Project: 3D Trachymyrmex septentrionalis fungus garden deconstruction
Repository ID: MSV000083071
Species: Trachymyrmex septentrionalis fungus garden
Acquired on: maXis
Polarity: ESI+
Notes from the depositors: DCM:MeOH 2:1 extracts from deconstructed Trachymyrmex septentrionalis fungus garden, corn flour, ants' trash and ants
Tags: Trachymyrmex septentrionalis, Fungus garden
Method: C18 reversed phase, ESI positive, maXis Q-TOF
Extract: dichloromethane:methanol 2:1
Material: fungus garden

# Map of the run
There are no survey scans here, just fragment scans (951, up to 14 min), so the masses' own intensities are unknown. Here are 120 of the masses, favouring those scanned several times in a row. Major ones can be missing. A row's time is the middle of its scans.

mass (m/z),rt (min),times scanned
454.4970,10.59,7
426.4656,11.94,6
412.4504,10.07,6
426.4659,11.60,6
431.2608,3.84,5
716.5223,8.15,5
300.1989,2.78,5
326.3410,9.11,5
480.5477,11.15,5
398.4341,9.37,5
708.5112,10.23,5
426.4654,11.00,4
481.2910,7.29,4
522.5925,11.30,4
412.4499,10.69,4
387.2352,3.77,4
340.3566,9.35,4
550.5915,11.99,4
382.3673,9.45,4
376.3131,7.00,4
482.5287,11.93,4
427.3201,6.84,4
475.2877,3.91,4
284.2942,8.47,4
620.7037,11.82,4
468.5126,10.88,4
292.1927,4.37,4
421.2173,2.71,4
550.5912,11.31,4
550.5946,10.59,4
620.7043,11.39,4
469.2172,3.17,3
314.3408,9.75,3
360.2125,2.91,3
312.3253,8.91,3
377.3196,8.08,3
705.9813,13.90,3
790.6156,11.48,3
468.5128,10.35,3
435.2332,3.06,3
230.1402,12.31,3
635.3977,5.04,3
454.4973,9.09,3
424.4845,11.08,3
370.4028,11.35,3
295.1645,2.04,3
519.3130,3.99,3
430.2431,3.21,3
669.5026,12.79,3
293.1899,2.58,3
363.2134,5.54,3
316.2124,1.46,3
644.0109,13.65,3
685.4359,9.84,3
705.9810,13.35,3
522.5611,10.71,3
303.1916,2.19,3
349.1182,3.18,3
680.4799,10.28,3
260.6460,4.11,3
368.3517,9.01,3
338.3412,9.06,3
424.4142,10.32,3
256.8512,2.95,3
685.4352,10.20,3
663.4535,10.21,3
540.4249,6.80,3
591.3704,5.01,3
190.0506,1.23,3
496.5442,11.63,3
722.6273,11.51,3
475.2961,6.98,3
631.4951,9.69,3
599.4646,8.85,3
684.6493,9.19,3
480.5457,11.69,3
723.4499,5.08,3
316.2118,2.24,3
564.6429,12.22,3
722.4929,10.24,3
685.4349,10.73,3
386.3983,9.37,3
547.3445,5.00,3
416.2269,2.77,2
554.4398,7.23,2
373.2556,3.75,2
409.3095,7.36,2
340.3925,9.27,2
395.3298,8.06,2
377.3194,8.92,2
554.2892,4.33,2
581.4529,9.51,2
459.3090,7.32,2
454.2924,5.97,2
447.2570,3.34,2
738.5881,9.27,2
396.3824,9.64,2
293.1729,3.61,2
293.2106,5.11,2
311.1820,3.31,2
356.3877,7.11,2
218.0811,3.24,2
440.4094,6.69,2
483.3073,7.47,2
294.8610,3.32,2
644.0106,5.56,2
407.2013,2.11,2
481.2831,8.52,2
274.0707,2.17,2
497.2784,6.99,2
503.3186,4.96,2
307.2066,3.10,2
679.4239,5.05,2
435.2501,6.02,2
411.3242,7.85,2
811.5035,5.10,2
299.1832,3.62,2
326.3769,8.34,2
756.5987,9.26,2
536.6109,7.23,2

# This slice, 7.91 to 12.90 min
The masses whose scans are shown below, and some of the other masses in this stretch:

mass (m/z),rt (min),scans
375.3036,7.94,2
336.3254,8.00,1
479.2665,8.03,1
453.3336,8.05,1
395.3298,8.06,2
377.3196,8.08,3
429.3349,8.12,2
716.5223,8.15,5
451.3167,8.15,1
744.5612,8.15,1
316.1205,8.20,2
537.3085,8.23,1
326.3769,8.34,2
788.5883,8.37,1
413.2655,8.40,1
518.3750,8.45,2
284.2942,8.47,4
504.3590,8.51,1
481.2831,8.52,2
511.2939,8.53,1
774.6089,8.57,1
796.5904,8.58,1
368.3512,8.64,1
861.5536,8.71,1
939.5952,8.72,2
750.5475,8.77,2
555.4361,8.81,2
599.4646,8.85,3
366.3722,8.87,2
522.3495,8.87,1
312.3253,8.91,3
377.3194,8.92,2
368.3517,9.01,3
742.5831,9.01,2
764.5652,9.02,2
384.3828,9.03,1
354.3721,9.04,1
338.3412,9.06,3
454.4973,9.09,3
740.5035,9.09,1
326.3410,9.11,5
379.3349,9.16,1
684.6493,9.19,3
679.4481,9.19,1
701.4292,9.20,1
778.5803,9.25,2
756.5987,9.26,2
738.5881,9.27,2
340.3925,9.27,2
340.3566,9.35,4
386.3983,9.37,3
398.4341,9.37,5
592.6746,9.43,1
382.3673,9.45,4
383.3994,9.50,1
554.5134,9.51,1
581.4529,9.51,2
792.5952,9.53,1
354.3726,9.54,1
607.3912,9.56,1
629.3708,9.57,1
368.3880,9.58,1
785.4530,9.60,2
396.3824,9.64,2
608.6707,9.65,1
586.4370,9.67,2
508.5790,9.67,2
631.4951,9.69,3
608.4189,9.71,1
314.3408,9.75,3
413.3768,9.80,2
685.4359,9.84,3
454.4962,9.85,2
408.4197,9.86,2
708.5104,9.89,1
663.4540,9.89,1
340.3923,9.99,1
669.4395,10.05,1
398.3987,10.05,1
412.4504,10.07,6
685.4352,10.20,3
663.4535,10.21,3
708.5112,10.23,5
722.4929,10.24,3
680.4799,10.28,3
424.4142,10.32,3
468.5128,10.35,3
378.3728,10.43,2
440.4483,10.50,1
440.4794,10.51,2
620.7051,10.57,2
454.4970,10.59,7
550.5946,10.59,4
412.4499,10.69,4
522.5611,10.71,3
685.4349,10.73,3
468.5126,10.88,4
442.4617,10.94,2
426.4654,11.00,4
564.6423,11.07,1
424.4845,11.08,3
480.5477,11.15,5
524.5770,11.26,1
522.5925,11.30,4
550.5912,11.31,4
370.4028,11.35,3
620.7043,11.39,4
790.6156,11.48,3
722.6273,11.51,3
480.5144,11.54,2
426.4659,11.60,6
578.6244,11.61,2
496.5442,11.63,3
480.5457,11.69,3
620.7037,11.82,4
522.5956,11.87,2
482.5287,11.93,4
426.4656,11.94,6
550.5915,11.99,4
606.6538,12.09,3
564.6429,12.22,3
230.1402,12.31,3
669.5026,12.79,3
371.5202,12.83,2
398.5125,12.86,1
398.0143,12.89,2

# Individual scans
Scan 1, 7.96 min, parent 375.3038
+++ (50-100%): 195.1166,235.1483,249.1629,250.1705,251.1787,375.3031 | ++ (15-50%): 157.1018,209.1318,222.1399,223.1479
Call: Ion formula probably C28H39+. Possibly formed in the source.
Peak formulas, by exact mass: m/z 375.3031 C28H39+ precursor; m/z 251.1787 C19H23+; m/z 249.1629 C19H21+; m/z 235.1483 C18H19+; m/z 223.1479 C17H19+; m/z 222.1399 C17H18+•; m/z 209.1318 C16H17+; m/z 195.1166 C15H15+; m/z 157.1018 C12H13+

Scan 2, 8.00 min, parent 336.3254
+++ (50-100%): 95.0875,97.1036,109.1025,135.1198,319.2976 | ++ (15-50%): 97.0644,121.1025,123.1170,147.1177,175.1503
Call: Ion formula probably C22H42NO+. This scan alone may not settle the call.

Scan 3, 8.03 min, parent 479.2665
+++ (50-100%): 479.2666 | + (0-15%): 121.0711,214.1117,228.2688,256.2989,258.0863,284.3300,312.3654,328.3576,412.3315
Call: Ion formula probably C28H41NaO3P+. Another ion of the same compound would help confirm this.

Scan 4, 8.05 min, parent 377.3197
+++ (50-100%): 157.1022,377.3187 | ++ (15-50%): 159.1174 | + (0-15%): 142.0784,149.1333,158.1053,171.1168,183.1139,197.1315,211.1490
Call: Ion formula probably C28H41+.
Peak formulas, by exact mass: m/z 377.3187 C28H41+ precursor; m/z 211.1490 C16H19+; m/z 171.1168 C13H15+; m/z 159.1174 C12H15+; m/z 157.1022 C12H13+; m/z 149.1333 C11H17+

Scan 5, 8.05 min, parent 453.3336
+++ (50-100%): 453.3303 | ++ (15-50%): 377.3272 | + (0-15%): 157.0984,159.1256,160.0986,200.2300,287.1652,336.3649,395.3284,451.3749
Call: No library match. No formula scored well.

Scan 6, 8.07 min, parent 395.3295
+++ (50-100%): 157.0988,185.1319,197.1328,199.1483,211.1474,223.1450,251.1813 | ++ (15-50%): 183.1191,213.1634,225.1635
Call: Composition C28H43O+; not identified further.

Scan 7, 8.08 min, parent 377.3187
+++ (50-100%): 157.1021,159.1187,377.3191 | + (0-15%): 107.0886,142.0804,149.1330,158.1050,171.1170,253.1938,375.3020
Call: Ion formula probably C28H41+. This scan alone may not settle the call.
Peak formulas, by exact mass: m/z 377.3191 C28H41+ precursor; m/z 171.1170 C13H15+; m/z 157.1021 C12H13+; m/z 149.1330 C11H17+

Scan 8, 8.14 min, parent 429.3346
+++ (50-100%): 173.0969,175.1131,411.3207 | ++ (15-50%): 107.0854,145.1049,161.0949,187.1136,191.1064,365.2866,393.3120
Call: Likely formula C28H44O3 ([M+H]+, ion C28H45O3+). This scan alone may not settle the call.
Peak formulas, by exact mass: m/z 365.2866 C26H37O+; m/z 191.1064 C12H15O2+; m/z 187.1136 C13H15O+; m/z 175.1131 C12H15O+; m/z 173.0969 C12H13O+; m/z 107.0854 C8H11+
Possible structures for C28H44O3 [M+H]+ (probability): Ergosterol peroxide, CC(C)C(C)C=CC(C)C1CCC2C1(C)CCC1C23C=CC2(CC(O)CCC12C)OO3, p=0.38; 3beta,5alpha-dihydroxyergosta-7,22-dien-6-one, CC(C)C(C)C=CC(C)C1CCC2C3=CC(=O)C4(O)CC(O)CCC4(C)C3CCC21C, p=0.06; Ananstrep C, CC(C)C(C)C=CC(C)C1CCC2C3=C(CCC21C)C1(C)CCC(O)CC12OC2C3O, p=0.04; C=C(CCC(C)C1CCC2C3C(=O)C=C4CC(O)CCC4(C)C3CCC12C)C(C)(C)O, p=0.04; none of these, p=0.48

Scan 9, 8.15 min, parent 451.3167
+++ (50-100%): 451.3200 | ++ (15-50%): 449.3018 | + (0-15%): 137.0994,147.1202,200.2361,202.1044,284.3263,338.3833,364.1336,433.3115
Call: Elutes with scan 8, and the two masses fit one molecule, C28H44O3, as [M+H]+ there and [M+Na]+ here. The ion is then C28H44NaO3+.

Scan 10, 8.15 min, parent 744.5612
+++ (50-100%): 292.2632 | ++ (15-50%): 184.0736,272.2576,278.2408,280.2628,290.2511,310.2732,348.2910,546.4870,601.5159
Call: Ion formula probably C41H78NO10+. Likely class: Sphingolipids.
Peak formulas, by exact mass: m/z 348.2910 C22H38NO2+; m/z 310.2732 C19H36NO2+; m/z 292.2632 C19H34NO+; m/z 280.2628 C18H34NO+; m/z 272.2576 C16H34NO2+

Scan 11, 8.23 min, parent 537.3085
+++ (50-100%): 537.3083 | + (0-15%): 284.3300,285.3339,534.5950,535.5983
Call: Ion formula probably C31H47NaO4P+. Another ion of the same compound would help confirm this.

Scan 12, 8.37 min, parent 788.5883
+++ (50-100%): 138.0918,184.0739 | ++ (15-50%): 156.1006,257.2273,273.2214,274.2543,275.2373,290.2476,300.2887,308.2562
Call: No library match. No formula scored well.

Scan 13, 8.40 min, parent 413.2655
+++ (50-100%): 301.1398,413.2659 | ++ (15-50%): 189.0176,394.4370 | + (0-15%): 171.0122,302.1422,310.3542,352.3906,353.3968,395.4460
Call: Likely formula C24H38O4 ([M+Na]+, ion C24H38NaO4+).

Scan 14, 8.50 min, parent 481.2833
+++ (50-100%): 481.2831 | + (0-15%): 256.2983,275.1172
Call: Likely formula C28H43O3P ([M+Na]+, ion C28H43NaO3P+). Likely class: Benzene and substituted derivatives. Another ion of the same compound would help confirm this.

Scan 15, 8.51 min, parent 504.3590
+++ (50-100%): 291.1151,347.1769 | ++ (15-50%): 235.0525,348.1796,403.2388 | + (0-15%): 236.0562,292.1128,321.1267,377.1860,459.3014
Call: [M+NH4]+ of C30H47O3P; best candidate, uncertain: bis(2,4-ditert-butylphenyl) ethyl phosphite, CCOP(Oc1ccc(C(C)(C)C)cc1C(C)(C)C)Oc1ccc(C(C)(C)C)cc1C(C)(C)C. This scan alone may not settle the call.
Peak formulas, by exact mass: m/z 459.3014 C28H44O3P+ loss of C2H7N; m/z 403.2388 C24H36O3P+; m/z 347.1769 C20H28O3P+; m/z 291.1151 C16H20O3P+; m/z 235.0525 C12H12O3P+
Possible structures for C30H47O3P [M+NH4]+ (probability): bis(2,4-ditert-butylphenyl) ethyl phosphite, CCOP(Oc1ccc(C(C)(C)C)cc1C(C)(C)C)Oc1ccc(C(C)(C)C)cc1C(C)(C)C, p=0.58; none of these, p=0.42

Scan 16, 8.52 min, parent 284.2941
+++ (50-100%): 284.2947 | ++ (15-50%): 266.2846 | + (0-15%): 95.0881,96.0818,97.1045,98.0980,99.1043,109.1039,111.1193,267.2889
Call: Likely formula C18H37NO ([M+H]+, ion C18H38NO+). This scan alone may not settle the call.
Peak formulas, by exact mass: m/z 284.2947 C18H38NO+ precursor; m/z 266.2846 C18H36N+ loss of H2O; m/z 96.0818 C6H10N+

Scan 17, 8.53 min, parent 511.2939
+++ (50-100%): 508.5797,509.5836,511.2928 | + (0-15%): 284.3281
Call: Composition C29H45NaO4P+; not identified further. Another ion of the same compound would help confirm this. Much of the strong signal is not assigned to this ion.

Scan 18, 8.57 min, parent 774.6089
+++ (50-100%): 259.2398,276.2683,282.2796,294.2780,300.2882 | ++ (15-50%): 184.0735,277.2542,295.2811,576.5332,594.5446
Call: Composition C43H84NO10+; not identified further. Likely class: Sphingolipids.
Peak formulas, by exact mass: m/z 594.5446 C37H72NO4+; m/z 576.5332 C37H70NO3+; m/z 282.2796 C18H36NO+; m/z 277.2542 C19H33O+; m/z 276.2683 C19H34N+

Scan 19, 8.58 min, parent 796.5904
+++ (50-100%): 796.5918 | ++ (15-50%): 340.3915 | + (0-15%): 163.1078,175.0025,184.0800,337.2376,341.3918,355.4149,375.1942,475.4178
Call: Composition C43H83NNaO10+; not identified further. Another ion of the same compound would help confirm this.

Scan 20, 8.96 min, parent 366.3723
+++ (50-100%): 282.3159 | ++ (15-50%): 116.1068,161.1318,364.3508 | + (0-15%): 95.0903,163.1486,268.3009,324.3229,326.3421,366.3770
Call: Composition C24H48NO+; not identified further.
Peak formulas, by exact mass: m/z 366.3770 C24H48NO+ precursor; m/z 326.3421 C21H44NO+ loss of C3H4; m/z 282.3159 C19H40N+ loss of C5H8O; m/z 268.3009 C18H38N+ loss of C6H10O; m/z 163.1486 C12H19+; m/z 116.1068 C6H14NO+

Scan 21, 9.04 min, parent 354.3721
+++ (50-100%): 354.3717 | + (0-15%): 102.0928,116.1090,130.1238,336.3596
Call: Likely formula C23H47NO ([M+H]+, ion C23H48NO+). Likely class: Fatty Acyls.
Peak formulas, by exact mass: m/z 354.3717 C23H48NO+ precursor; m/z 130.1238 C7H16NO+; m/z 102.0928 C5H12NO+
Possible structures for C23H47NO [M+H]+ (probability): N,N-dimethylhenicosanamide, CCCCCCCCCCCCCCCCCCCCC(=O)N(C)C, p=0.25; N-methyldocosanamide, CCCCCCCCCCCCCCCCCCCCCC(=O)NC, p=0.10; none of these, p=0.65

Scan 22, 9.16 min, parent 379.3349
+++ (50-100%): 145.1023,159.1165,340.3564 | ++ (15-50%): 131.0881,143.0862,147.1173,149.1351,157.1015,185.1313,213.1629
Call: Composition C28H43+; not identified further. Likely class: Steroids and steroid derivatives.
Peak formulas, by exact mass: m/z 159.1165 C12H15+; m/z 157.1015 C12H13+; m/z 147.1173 C11H15+; m/z 145.1023 C11H13+; m/z 143.0862 C11H11+

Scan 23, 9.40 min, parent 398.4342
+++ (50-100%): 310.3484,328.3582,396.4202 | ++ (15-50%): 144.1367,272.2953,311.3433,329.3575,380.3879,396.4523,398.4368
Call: Ion formula probably C26H56NO+.
Peak formulas, by exact mass: m/z 398.4368 C26H56NO+ precursor; m/z 328.3582 C21H46NO+ loss of C5H10; m/z 310.3484 C21H44N+ loss of C5H12O; m/z 272.2953 C17H38NO+

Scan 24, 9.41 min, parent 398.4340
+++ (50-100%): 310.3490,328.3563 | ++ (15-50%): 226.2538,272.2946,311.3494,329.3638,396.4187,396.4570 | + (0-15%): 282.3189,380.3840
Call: Ion formula probably C26H56NO+.

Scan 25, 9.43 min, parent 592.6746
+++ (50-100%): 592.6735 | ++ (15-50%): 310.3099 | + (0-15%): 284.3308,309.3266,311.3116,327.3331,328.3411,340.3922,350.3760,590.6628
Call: Ion formula probably C41H86N+.

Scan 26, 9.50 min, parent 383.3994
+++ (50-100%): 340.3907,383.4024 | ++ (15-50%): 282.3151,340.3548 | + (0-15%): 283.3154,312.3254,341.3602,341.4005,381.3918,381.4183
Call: Composition C24H51N2O+; not identified further. This scan alone may not settle the call.

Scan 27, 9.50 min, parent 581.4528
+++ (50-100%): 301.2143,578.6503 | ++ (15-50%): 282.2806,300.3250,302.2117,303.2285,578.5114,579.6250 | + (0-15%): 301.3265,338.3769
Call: Composition C36H62NaO4+; not identified further. This scan alone may not settle the call. Much of the strong signal is not assigned to this ion.

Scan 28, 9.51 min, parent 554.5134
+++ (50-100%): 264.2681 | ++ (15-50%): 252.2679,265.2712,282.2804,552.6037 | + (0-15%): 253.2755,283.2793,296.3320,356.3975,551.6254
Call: Likely formula C34H67NO4 ([M+H]+, ion C34H68NO4+).
Peak formulas, by exact mass: m/z 296.3320 C20H42N+; m/z 282.2804 C18H36NO+; m/z 264.2681 C18H34N+; m/z 252.2679 C17H34N+

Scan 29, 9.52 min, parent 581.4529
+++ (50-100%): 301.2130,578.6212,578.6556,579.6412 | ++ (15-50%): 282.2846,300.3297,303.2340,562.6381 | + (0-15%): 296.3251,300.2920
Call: Composition C36H62NaO4+; not identified further. This scan alone may not settle the call. Much of the strong signal is not assigned to this ion.

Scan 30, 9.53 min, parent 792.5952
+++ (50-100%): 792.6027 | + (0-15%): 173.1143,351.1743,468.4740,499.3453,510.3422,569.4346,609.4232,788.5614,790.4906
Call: Composition C44H83NNaO9+; not identified further. Another ion of the same compound would help confirm this.

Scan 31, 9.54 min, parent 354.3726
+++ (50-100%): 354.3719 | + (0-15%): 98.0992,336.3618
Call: Ion formula probably C23H48NO+.
Peak formulas, by exact mass: m/z 354.3719 C23H48NO+ precursor; m/z 336.3618 C23H46N+ loss of H2O
Possible structures for C23H47NO [M+H]+ (probability): 3-[[(Z)-icos-11-enyl]amino]propan-1-ol, CCCCCCCCC=CCCCCCCCCCCNCCCO, p=0.07; 1-octadecylpiperidin-4-ol, CCCCCCCCCCCCCCCCCCN1CCC(O)CC1, p=0.03; none of these, p=0.90

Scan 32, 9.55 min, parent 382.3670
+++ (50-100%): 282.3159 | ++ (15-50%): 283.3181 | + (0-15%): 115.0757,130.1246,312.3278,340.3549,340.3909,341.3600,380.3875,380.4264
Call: Composition C24H48NO2+; not identified further. This scan alone may not settle the call.
Peak formulas, by exact mass: m/z 312.3278 C20H42NO+ loss of C4H6O; m/z 282.3159 C19H40N+; m/z 115.0757 C6H11O2+

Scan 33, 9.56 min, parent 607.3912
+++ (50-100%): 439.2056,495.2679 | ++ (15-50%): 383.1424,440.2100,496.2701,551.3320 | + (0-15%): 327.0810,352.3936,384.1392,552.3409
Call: Likely formula C38H55O4P ([M+H]+, ion C38H56O4P+). Likely class: Organic phosphoric acids and derivatives.
Peak formulas, by exact mass: m/z 552.3409 C34H49O4P+•; m/z 551.3320 C34H48O4P+ loss of C4H8; m/z 495.2679 C30H40O4P+; m/z 439.2056 C26H32O4P+; m/z 383.1424 C22H24O4P+
Possible structures for C38H55O4P [M+H]+ (probability): CC(C)(C)c1ccc(OP(=O)(Oc2ccc(C(C)(C)C)cc2C(C)(C)C)Oc2ccc(C(C)(C)C)cc2C(C)(C)C)cc1 (in silico), p=0.20; none of these, p=0.80

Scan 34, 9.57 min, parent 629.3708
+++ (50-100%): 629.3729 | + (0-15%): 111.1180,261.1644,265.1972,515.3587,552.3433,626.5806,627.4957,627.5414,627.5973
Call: Appears at about the same time as scan 33, and the two masses fit one molecule, C38H55O4P, as [M+H]+ there and [M+Na]+ here. That would make the ion C38H55NaO4P+.

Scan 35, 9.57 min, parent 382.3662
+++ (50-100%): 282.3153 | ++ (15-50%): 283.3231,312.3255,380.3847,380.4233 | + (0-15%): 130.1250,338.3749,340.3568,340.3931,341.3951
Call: Likely formula C24H47NO2 ([M+H]+, ion C24H48NO2+).
Peak formulas, by exact mass: m/z 340.3568 C22H46NO+ loss of C2H2O; m/z 312.3255 C20H42NO+ loss of C4H6O; m/z 282.3153 C19H40N+

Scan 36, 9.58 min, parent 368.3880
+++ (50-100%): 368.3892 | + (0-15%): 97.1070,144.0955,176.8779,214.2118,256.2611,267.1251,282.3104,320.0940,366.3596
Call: Ion formula probably C24H50NO+. This scan alone may not settle the call.

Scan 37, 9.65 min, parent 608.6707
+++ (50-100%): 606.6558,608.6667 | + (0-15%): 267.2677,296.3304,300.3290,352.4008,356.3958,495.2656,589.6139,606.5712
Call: Ion formula probably C41H86NO+.

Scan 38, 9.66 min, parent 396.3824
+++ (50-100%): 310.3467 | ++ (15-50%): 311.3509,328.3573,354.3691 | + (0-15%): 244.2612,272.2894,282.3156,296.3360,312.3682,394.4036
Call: Ion formula probably C25H50NO2+. This scan alone may not settle the call.
Peak formulas, by exact mass: m/z 328.3573 C21H46NO+ loss of C4H4O; m/z 310.3467 C21H44N+ loss of C4H6O2; m/z 282.3156 C19H40N+

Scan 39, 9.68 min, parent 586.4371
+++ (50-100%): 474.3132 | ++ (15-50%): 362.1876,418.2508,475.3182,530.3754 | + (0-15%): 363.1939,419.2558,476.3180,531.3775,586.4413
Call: Likely formula C36H60NO3P ([M+H]+, ion C36H61NO3P+). Likely class: Benzene and substituted derivatives.
Peak formulas, by exact mass: m/z 586.4413 C36H61NO3P+ precursor; m/z 530.3754 C32H53NO3P+ loss of C4H8; m/z 474.3132 C28H45NO3P+; m/z 418.2508 C24H37NO3P+; m/z 362.1876 C20H29NO3P+
Possible structures for C36H60NO3P [M+H]+ (probability): CCCCN(CCCC)P(=O)(Oc1ccc(C(C)(C)C)cc1C(C)(C)C)Oc1ccc(C(C)(C)C)cc1C(C)(C)C (in silico), p=0.11; CC(C)(C)c1cc(C(C)(C)C)c(OP(N)(=O)Oc2c(C(C)(C)C)cc(C(C)(C)C)cc2C(C)(C)C)c(C(C)(C)C)c1 (in silico), p=0.03; none of these, p=0.86

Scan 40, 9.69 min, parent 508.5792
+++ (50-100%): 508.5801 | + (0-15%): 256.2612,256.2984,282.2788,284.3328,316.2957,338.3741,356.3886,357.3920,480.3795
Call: Composition C35H74N+; not identified further. This scan alone may not settle the call.

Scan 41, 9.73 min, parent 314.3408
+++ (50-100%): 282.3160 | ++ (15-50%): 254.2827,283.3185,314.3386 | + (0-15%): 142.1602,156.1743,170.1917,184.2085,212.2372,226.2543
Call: Likely formula C20H43NO ([M+H]+, ion C20H44NO+).
Peak formulas, by exact mass: m/z 282.3160 C19H40N+ loss of CH4O; m/z 226.2543 C15H32N+ loss of C5H12O; m/z 212.2372 C14H30N+; m/z 170.1917 C11H24N+; m/z 156.1743 C10H22N+; m/z 142.1602 C9H20N+

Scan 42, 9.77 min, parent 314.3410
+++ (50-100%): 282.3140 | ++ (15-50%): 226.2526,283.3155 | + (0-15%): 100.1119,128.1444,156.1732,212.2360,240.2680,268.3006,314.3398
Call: Ion formula probably C20H44NO+. This scan alone may not settle the call.

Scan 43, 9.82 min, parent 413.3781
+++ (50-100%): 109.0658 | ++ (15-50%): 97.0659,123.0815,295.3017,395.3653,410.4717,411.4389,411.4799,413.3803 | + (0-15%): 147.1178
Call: Composition C29H49O+; not identified further.

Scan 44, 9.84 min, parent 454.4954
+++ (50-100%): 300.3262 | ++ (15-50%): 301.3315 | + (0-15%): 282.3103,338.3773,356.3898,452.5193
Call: Ion formula probably C30H64NO+.
Peak formulas, by exact mass: m/z 356.3898 C23H50NO+ loss of C7H14; m/z 300.3262 C19H42NO+

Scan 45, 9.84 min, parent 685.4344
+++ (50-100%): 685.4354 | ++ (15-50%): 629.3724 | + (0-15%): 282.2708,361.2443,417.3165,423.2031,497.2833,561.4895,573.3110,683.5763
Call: Likely Tris(2,4-di-tert-butylphenyl)phosphate, CC(C)(C)c1ccc(OP(=O)(Oc2ccc(C(C)(C)C)cc2C(C)(C)C)Oc2ccc(C(C)(C)C)cc2C(C)(C)C)c(C(C)(C)C)c1 (C42H63O4P, [M+Na]+). Likely class: Organic phosphoric acids and derivatives. Another ion of the same compound would help confirm this.
Peak formulas, by exact mass: m/z 685.4354 C42H63NaO4P+ precursor; m/z 629.3724 C38H55NaO4P+ loss of C4H8; m/z 573.3110 C34H47NaO4P+

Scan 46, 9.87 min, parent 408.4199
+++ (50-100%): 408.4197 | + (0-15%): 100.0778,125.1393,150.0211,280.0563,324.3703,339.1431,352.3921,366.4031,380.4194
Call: Ion formula probably C27H54NO+. This scan alone may not settle the call.

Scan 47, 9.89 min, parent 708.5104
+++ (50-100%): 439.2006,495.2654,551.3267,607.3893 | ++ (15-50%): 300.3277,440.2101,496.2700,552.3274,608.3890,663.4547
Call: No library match. No formula scored well. Mass differences fit C2H7N to 663.4547.

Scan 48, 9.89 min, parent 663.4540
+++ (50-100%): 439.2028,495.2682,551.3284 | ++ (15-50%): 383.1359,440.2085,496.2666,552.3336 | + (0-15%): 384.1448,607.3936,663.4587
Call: Elutes with scan 45, and the two masses fit one molecule, C42H63O4P, as [M+Na]+ there and [M+H]+ here. Likely Tris(2,4-di-tert-butylphenyl)phosphate, CC(C)(C)c1ccc(OP(=O)(Oc2ccc(C(C)(C)C)cc2C(C)(C)C)Oc2ccc(C(C)(C)C)cc2C(C)(C)C)c(C(C)(C)C)c1 (C42H63O4P, [M+H]+). Likely class: Organic phosphoric acids and derivatives.
Peak formulas, by exact mass: m/z 663.4587 C42H64O4P+ precursor; m/z 607.3936 C38H56O4P+ loss of C4H8; m/z 551.3284 C34H48O4P+; m/z 495.2682 C30H40O4P+; m/z 439.2028 C26H32O4P+
Possible structures for C42H63O4P [M+H]+ (probability): Tris(2,4-di-tert-butylphenyl)phosphate, CC(C)(C)c1ccc(OP(=O)(Oc2ccc(C(C)(C)C)cc2C(C)(C)C)Oc2ccc(C(C)(C)C)cc2C(C)(C)C)c(C(C)(C)C)c1, p=0.81; none of these, p=0.19

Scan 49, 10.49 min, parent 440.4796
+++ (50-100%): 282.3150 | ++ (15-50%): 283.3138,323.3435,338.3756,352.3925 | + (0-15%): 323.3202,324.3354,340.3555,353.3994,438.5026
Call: Composition C29H62NO+; not identified further. This scan alone may not settle the call.

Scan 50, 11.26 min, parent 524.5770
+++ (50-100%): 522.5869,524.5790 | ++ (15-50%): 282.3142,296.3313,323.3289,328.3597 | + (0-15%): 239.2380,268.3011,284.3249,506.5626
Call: Ion formula probably C35H74NO+.

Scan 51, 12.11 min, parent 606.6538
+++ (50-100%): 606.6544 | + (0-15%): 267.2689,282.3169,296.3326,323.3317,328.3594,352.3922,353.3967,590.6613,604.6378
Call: Ion formula probably C41H84NO+.

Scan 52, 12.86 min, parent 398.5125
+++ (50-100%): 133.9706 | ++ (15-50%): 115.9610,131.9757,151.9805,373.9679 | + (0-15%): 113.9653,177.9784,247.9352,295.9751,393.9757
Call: Reads as inorganic or metal-containing ion.

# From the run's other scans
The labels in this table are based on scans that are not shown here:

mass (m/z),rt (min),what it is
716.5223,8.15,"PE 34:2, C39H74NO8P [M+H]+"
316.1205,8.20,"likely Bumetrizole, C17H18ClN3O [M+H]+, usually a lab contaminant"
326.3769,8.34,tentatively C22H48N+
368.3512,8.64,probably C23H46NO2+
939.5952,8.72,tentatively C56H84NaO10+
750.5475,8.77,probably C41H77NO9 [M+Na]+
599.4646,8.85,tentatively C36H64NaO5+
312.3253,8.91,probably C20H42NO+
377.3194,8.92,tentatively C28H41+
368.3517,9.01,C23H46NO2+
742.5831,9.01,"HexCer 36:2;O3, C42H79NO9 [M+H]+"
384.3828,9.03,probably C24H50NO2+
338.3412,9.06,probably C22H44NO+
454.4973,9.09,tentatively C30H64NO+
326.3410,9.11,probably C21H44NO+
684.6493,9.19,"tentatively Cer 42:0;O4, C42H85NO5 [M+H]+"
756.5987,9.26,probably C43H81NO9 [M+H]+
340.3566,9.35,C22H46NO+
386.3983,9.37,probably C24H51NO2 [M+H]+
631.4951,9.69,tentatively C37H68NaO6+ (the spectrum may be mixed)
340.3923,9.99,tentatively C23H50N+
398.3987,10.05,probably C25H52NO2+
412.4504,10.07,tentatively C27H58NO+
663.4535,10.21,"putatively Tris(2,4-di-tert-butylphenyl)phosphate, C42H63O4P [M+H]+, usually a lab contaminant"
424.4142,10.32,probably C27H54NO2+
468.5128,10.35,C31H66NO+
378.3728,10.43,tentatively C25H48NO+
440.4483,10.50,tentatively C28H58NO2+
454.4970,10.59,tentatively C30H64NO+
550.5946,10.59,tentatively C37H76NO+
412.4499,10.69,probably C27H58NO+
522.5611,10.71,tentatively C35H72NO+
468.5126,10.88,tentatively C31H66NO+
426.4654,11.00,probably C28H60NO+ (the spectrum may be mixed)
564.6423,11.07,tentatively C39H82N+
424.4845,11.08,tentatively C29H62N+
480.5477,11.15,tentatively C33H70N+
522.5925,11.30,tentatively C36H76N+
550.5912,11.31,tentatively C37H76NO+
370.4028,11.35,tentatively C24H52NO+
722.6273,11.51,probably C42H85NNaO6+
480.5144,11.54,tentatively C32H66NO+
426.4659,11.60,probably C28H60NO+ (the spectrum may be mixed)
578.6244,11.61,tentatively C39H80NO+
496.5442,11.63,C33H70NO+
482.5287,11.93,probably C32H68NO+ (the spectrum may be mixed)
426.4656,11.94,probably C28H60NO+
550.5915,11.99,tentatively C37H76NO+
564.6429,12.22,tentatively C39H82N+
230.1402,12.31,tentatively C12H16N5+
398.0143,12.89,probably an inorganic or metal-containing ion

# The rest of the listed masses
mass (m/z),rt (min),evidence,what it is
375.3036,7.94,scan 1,tentatively C28H39+
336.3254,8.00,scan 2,tentatively C22H42NO+
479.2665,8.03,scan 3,tentatively C28H41NaO3P+
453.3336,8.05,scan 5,unknown
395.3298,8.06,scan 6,probably C28H43O+
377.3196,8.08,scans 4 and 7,tentatively C28H41+
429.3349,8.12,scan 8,probably C28H44O3 [M+H]+
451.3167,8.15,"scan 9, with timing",probably [M+Na]+ of the molecule that gives 429.3349 (C28H44O3)
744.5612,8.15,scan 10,tentatively C41H78NO10+
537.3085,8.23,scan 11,tentatively C31H47NaO4P+
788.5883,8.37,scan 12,unknown
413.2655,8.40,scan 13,probably C24H38O4 [M+Na]+
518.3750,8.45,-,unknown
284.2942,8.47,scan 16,probably C18H37NO [M+H]+
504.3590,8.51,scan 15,"tentatively bis(2,4-ditert-butylphenyl) ethyl phosphite, C30H47O3P [M+NH4]+, usually a lab contaminant"
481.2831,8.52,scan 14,probably C28H43O3P [M+Na]+
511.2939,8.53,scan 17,probably C29H45NaO4P+ (the spectrum may be mixed)
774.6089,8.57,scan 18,C43H84NO10+
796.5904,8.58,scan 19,probably C43H83NNaO10+
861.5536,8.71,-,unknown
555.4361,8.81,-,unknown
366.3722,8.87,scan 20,C24H48NO+
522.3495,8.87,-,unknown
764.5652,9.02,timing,probably [M+Na]+ of the molecule that gives 742.5831 (HexCer 36:2;O3)
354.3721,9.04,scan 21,probably C23H47NO [M+H]+
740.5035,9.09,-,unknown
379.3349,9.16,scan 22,C28H43+
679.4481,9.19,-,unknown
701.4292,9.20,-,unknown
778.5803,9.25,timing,probably [M+Na]+ of the molecule that gives 756.5987 (C43H81NO9)
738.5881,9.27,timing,probably [M+H-H2O]+ of the molecule that gives 756.5987 (C43H81NO9)
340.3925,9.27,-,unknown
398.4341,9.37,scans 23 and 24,tentatively C26H56NO+
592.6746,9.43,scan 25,tentatively C41H86N+
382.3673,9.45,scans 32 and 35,probably C24H47NO2 [M+H]+
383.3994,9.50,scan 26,probably C24H51N2O+
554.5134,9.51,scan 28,probably C34H67NO4 [M+H]+
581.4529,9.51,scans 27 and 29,probably C36H62NaO4+ (the spectrum may be mixed)
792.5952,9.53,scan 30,probably C44H83NNaO9+
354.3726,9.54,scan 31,tentatively C23H48NO+
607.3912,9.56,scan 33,probably C38H55O4P [M+H]+
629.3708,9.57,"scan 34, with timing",probably [M+Na]+ of the molecule that gives 607.3912 (C38H55O4P)
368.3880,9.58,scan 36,tentatively C24H50NO+
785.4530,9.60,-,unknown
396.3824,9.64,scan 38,tentatively C25H50NO2+
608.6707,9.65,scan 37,tentatively C41H86NO+
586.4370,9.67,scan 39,probably C36H60NO3P [M+H]+
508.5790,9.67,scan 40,probably C35H74N+
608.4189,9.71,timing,probably [M+Na]+ of the molecule that gives 586.4370 (C36H60NO3P)
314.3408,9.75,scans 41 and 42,probably C20H43NO [M+H]+
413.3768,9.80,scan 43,probably C29H49O+
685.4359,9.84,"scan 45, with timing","probably [M+Na]+ of the molecule that gives 663.4540 (likely Tris(2,4-di-tert-butylphenyl)phosphate), usually a lab contaminant"
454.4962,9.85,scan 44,tentatively C30H64NO+
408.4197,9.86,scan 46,tentatively C27H54NO+
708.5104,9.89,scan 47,unknown
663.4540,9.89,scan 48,"likely Tris(2,4-di-tert-butylphenyl)phosphate, C42H63O4P [M+H]+, usually a lab contaminant"
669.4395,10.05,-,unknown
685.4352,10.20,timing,"probably [M+Na]+ of the molecule that gives 663.4535 (putatively Tris(2,4-di-tert-butylphenyl)phosphate), usually a lab contaminant"
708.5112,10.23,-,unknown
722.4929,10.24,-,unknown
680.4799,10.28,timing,"probably [M+NH4]+ of the molecule that gives 663.4535 (putatively Tris(2,4-di-tert-butylphenyl)phosphate), usually a lab contaminant"
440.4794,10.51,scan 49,probably C29H62NO+
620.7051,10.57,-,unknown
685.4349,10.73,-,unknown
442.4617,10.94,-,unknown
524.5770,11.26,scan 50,tentatively C35H74NO+
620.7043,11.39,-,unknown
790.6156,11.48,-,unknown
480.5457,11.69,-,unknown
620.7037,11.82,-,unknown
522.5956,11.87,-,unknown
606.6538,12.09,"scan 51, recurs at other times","tentatively C41H84NO+ (perhaps background, or a peak's tail)"
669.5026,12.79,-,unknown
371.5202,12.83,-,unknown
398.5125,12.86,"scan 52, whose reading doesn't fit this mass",unknown

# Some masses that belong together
- At 8.12 min, 2 masses probably come from one molecule, C28H44O3: 429.3349 [M+H]+ and 451.3167 [M+Na]+.
- At 9.01 min, 2 masses probably come from one molecule, HexCer 36:2;O3 (C42H79NO9): 742.5831 [M+H]+ and 764.5652 [M+Na]+.
- At 9.26 min, 3 masses probably come from one molecule, C43H81NO9: 756.5987 [M+H]+, 778.5803 [M+Na]+ and 738.5881 [M+H-H2O]+.
- At 9.56 min, 2 masses probably come from one molecule, C38H55O4P: 607.3912 [M+H]+ and 629.3708 [M+Na]+.
- At 9.67 min, 2 masses probably come from one molecule, C36H60NO3P: 586.4370 [M+H]+ and 608.4189 [M+Na]+.
- At 9.89 min, 2 masses probably come from one molecule, likely Tris(2,4-di-tert-butylphenyl)phosphate (C42H63O4P), usually a lab contaminant: 663.4540 [M+H]+ and 685.4359 [M+Na]+.
- At 10.21 min, 3 masses probably come from one molecule, putatively Tris(2,4-di-tert-butylphenyl)phosphate (C42H63O4P), usually a lab contaminant: 663.4535 [M+H]+, 685.4352 [M+Na]+ and 680.4799 [M+NH4]+.